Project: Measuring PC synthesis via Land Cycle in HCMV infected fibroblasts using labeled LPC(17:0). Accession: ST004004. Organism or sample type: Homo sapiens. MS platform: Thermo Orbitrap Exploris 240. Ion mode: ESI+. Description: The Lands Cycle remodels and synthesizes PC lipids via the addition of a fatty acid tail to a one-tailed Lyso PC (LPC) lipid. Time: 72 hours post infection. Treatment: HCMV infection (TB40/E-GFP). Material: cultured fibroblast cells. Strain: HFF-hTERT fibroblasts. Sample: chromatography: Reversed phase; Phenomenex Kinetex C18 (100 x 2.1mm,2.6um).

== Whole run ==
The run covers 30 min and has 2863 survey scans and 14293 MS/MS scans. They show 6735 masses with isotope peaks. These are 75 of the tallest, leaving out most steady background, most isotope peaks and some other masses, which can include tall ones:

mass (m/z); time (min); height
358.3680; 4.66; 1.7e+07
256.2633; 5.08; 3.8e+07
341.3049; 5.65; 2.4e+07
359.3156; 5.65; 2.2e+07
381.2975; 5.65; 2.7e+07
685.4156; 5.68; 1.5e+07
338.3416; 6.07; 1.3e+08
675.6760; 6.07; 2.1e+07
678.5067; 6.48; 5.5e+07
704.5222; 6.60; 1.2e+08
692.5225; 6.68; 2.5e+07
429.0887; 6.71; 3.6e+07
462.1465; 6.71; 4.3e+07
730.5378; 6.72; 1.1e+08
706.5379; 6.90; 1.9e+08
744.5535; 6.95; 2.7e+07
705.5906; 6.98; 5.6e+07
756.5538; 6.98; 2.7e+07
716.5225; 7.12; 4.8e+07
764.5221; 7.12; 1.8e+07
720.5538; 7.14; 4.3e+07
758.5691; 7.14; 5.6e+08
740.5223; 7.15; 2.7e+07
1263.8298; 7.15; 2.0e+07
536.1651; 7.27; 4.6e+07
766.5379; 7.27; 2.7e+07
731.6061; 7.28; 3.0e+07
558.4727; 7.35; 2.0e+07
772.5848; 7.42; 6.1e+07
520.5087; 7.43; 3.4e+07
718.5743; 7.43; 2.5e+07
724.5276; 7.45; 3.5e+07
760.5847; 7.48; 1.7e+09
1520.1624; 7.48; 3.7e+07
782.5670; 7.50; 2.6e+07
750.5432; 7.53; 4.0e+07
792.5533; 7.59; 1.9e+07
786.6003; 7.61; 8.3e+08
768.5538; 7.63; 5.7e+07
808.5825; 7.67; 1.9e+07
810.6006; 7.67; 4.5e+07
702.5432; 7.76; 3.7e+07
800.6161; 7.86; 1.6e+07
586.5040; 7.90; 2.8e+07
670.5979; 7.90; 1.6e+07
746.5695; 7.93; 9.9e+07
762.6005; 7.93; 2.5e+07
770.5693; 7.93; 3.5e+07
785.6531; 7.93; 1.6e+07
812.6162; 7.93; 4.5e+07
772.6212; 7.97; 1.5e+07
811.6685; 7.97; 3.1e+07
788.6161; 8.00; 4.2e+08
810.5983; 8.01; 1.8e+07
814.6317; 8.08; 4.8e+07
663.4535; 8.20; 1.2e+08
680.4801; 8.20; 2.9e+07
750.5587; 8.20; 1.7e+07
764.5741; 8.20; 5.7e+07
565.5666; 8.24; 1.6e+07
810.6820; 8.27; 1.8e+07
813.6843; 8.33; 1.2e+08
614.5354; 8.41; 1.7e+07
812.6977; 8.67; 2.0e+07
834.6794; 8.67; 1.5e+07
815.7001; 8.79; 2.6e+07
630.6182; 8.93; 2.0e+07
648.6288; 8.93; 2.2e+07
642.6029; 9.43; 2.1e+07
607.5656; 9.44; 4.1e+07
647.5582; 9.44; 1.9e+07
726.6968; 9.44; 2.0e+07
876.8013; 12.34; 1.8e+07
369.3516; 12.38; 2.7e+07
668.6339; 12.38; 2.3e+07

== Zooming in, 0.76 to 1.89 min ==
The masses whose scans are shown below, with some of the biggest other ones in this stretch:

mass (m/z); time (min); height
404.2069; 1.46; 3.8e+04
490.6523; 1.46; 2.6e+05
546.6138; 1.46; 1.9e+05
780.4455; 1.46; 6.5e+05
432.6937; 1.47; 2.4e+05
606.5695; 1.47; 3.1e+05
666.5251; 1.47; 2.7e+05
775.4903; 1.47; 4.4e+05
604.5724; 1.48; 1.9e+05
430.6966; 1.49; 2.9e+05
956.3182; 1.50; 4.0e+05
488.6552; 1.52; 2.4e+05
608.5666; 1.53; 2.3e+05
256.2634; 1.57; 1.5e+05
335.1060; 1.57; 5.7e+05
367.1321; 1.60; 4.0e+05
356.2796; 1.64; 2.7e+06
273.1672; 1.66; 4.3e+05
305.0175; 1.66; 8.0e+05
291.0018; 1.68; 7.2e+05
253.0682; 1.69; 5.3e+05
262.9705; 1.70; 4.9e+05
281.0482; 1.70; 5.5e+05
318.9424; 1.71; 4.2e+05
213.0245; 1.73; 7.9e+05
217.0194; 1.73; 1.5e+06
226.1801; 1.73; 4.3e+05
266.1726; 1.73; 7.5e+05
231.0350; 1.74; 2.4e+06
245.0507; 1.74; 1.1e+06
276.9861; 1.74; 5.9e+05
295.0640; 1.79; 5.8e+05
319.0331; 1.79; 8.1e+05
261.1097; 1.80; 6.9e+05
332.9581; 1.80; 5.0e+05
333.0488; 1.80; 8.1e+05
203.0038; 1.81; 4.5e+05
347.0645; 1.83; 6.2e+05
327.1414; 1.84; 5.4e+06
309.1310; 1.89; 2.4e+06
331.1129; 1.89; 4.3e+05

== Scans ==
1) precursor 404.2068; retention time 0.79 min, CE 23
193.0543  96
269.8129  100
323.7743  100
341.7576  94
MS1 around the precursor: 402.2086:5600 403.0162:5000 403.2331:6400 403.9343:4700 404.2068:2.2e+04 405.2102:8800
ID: Tentative composition C22H30NO6+. This scan alone may not settle the call. Much of the strong signal is not assigned to this ion.

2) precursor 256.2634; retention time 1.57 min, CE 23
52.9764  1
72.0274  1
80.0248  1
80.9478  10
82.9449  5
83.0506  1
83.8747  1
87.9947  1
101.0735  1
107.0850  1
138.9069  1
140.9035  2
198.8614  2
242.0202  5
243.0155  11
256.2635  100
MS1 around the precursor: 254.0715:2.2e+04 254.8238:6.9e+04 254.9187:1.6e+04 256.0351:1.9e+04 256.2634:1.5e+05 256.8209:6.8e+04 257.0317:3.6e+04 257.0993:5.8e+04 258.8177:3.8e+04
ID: Tentative composition C16H34NO+. Possibly formed in the source.

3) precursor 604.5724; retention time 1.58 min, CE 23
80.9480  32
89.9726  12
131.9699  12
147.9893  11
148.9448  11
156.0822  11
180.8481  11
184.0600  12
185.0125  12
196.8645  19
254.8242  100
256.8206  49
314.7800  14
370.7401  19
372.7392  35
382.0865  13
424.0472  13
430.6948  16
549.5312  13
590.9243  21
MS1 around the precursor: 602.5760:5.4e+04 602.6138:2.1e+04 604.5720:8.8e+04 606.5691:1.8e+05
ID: Likely inorganic or metal-containing ion. Confidence 0.80.

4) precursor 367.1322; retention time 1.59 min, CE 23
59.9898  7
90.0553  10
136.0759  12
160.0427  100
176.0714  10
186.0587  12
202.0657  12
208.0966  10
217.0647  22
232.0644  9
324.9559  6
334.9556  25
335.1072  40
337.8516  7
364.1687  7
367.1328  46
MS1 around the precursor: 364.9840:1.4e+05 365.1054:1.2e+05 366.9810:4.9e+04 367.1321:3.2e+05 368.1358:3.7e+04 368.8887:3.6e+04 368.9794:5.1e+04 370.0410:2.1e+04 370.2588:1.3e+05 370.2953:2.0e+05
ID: [M+H]+ of C17H22N2O5S, probably COC(=O)C(NC(=O)Cc1ccccc1)C1NC(C(=O)O)C(C)(C)S1. Confidence 0.73. Likely class: Carboxylic acids and derivatives.
Structure candidates for C17H22N2O5S [M+H]+, most likely first: COC(=O)C(NC(=O)Cc1ccccc1)C1NC(C(=O)O)C(C)(C)S1 (73%); not listed (27%)
Fragment ions: 367.1328 = C17H23N2O5S+ (precursor); 232.0644 = C9H14NO4S+ (*C(C(=O)OC)C1NC(C(=O)O)C(C)(C)S1); 208.0966 = C11H14NO3+ (*C(NC(=O)Cc1ccccc1)C(=O)OC); 186.0587 = C8H12NO2S+ loss of C9H11NO3; 176.0714 = C10H10NO2+ loss of C7H13NO3S; 160.0427 = C6H10NO2S+ (*C1NC(C(=O)O)C(C)(C)S1); 136.0759 = C8H10NO+ (*NC(=O)Cc1ccccc1); 90.0553 = C3H8NO2+; 59.9898 = CH2NS+

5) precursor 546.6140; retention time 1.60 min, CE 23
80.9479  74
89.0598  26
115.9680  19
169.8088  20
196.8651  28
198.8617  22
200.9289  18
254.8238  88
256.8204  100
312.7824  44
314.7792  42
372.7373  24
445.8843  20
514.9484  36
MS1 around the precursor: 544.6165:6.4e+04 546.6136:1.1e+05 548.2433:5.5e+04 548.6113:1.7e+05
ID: Likely inorganic or metal-containing ion. Confidence 0.80.

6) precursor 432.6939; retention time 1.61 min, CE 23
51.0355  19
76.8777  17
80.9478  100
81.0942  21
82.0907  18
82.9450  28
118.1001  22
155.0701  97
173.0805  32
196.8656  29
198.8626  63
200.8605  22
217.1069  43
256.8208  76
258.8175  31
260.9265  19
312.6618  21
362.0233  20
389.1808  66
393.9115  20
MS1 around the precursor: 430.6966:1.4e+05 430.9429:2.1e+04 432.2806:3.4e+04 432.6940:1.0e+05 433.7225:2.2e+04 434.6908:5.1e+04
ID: Likely inorganic or metal-containing ion. This scan alone may not settle the call. Confidence 0.78.

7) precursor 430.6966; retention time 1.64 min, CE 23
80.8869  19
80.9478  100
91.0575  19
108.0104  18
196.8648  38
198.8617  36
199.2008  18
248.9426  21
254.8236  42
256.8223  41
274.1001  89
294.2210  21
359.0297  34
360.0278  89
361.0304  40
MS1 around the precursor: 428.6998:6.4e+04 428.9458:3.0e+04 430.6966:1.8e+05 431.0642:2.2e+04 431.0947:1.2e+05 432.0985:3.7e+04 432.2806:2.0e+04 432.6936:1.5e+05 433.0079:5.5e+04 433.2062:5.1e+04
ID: Likely inorganic or metal-containing ion. This scan alone may not settle the call. Confidence 0.78.

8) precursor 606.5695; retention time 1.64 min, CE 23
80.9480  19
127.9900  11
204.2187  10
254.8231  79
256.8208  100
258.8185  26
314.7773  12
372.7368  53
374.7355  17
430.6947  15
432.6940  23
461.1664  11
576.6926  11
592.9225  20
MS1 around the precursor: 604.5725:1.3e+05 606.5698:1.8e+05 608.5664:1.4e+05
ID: Likely inorganic or metal-containing ion. Confidence 0.80.

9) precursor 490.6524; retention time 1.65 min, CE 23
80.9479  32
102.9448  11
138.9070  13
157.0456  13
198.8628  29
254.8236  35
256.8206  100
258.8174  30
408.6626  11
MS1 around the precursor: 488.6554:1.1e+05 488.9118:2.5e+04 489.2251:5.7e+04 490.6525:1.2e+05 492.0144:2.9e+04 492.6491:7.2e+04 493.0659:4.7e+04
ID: Likely inorganic or metal-containing ion. Confidence 0.80.

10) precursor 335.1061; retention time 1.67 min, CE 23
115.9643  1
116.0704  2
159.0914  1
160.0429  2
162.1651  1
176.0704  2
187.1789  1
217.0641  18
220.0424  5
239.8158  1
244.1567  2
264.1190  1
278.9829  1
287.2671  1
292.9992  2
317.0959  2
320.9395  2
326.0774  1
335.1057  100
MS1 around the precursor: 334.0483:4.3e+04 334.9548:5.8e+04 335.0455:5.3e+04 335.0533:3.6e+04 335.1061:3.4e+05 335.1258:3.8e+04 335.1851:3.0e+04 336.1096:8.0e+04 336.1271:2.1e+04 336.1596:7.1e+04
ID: [M+H]+ of C16H18N2O4S; a weak lead is Penicillin G, CC1(C)SC2C(NC(=O)Cc3ccccc3)C(=O)N2C1C(=O)O or something close to it. Confidence 0.68.
Fragment ions: 335.1057 = C16H19N2O4S+ (precursor); 317.0959 = C16H17N2O3S+ loss of H2O; 220.0424 = C11H10NO2S+ loss of C5H9NO2; 217.0641 = C8H13N2O3S+ loss of C8H6O; 176.0704 = C10H10NO2+ loss of C6H9NO2S; 160.0429 = C6H10NO2S+ loss of C10H9NO2; 159.0914 = C10H11N2+ loss of C6H8O4S; 116.0704 = C5H10NO2+

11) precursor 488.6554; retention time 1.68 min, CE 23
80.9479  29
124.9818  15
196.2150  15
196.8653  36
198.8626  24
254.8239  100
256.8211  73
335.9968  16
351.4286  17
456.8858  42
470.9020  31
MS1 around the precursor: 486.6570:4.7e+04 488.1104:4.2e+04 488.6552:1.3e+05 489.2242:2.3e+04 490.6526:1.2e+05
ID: Likely inorganic or metal-containing ion. Confidence 0.80.

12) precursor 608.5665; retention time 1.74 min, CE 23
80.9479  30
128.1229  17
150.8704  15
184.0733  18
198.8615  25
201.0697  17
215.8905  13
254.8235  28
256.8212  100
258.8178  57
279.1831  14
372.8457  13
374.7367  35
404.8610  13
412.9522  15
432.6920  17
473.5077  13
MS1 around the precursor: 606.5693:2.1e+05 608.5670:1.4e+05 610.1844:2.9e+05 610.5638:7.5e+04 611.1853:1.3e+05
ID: Likely inorganic or metal-containing ion. Confidence 0.65.

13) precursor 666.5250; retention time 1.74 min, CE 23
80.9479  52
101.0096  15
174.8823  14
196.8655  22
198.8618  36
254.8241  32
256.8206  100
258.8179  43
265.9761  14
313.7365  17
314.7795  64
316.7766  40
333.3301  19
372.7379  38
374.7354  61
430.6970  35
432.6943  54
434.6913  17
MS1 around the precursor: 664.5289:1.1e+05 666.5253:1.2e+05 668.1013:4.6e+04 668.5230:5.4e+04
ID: Likely inorganic or metal-containing ion. Confidence 0.80.

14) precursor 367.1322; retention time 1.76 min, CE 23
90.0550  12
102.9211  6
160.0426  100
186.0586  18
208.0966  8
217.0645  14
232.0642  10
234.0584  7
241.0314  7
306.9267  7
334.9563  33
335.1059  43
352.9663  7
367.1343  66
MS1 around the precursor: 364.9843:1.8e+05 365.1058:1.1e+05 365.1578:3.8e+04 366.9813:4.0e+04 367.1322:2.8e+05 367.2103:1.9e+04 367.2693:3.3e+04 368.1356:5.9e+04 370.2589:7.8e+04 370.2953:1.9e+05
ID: Neutral losses: CH4O to 335.1059.

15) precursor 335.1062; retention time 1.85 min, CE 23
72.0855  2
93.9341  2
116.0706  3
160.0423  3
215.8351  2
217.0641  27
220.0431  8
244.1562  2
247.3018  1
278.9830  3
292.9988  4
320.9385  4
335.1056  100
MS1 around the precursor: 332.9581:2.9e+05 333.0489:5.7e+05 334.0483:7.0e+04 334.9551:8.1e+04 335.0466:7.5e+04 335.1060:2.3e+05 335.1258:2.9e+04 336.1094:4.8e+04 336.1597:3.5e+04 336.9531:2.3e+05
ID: [M+H]+ of C16H18N2O4S; a weak lead is Penicillin G, CC1(C)SC2C(NC(=O)Cc3ccccc3)C(=O)N2C1C(=O)O or something close to it. Confidence 0.69.
Fragment ions: 335.1056 = C16H19N2O4S+ (precursor); 220.0431 = C11H10NO2S+ loss of C5H9NO2; 217.0641 = C8H13N2O3S+ loss of C8H6O; 160.0423 = C6H10NO2S+ loss of C10H9NO2; 116.0706 = C5H10NO2+

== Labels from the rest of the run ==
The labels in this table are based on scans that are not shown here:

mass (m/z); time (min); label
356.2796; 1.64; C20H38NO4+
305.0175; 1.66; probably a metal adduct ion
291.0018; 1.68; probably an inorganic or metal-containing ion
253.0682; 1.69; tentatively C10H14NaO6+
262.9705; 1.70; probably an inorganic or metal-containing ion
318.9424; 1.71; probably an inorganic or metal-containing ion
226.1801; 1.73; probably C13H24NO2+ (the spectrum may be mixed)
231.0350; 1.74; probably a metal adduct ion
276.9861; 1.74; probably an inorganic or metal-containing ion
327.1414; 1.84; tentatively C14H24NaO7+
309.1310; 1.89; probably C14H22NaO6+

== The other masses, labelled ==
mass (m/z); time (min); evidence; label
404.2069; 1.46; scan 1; tentatively C22H30NO6+ (the spectrum may be mixed)
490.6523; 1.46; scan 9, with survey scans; probably an isotope peak of 488.6552
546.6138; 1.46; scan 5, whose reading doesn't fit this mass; not assigned
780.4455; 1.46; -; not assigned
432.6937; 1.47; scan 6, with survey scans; probably an isotope peak of 430.6966
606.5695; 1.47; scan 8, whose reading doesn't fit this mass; not assigned
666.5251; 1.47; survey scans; probably an isotope peak of 664.5284
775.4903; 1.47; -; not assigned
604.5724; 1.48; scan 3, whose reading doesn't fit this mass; not assigned
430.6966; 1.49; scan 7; probably an inorganic or metal-containing ion
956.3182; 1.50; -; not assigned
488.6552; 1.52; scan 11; probably an inorganic or metal-containing ion
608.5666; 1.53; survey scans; probably an isotope peak of 606.5695
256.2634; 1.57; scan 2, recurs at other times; tentatively C16H34NO+ (perhaps background, or a peak's tail)
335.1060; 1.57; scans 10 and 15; tentatively Penicillin G or an isomer, C16H18N2O4S [M+H]+
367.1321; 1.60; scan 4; likely COC(=O)C(NC(=O)Cc1ccccc1)C1NC(C(=O)O)C(C)(C)S1, C17H22N2O5S [M+H]+
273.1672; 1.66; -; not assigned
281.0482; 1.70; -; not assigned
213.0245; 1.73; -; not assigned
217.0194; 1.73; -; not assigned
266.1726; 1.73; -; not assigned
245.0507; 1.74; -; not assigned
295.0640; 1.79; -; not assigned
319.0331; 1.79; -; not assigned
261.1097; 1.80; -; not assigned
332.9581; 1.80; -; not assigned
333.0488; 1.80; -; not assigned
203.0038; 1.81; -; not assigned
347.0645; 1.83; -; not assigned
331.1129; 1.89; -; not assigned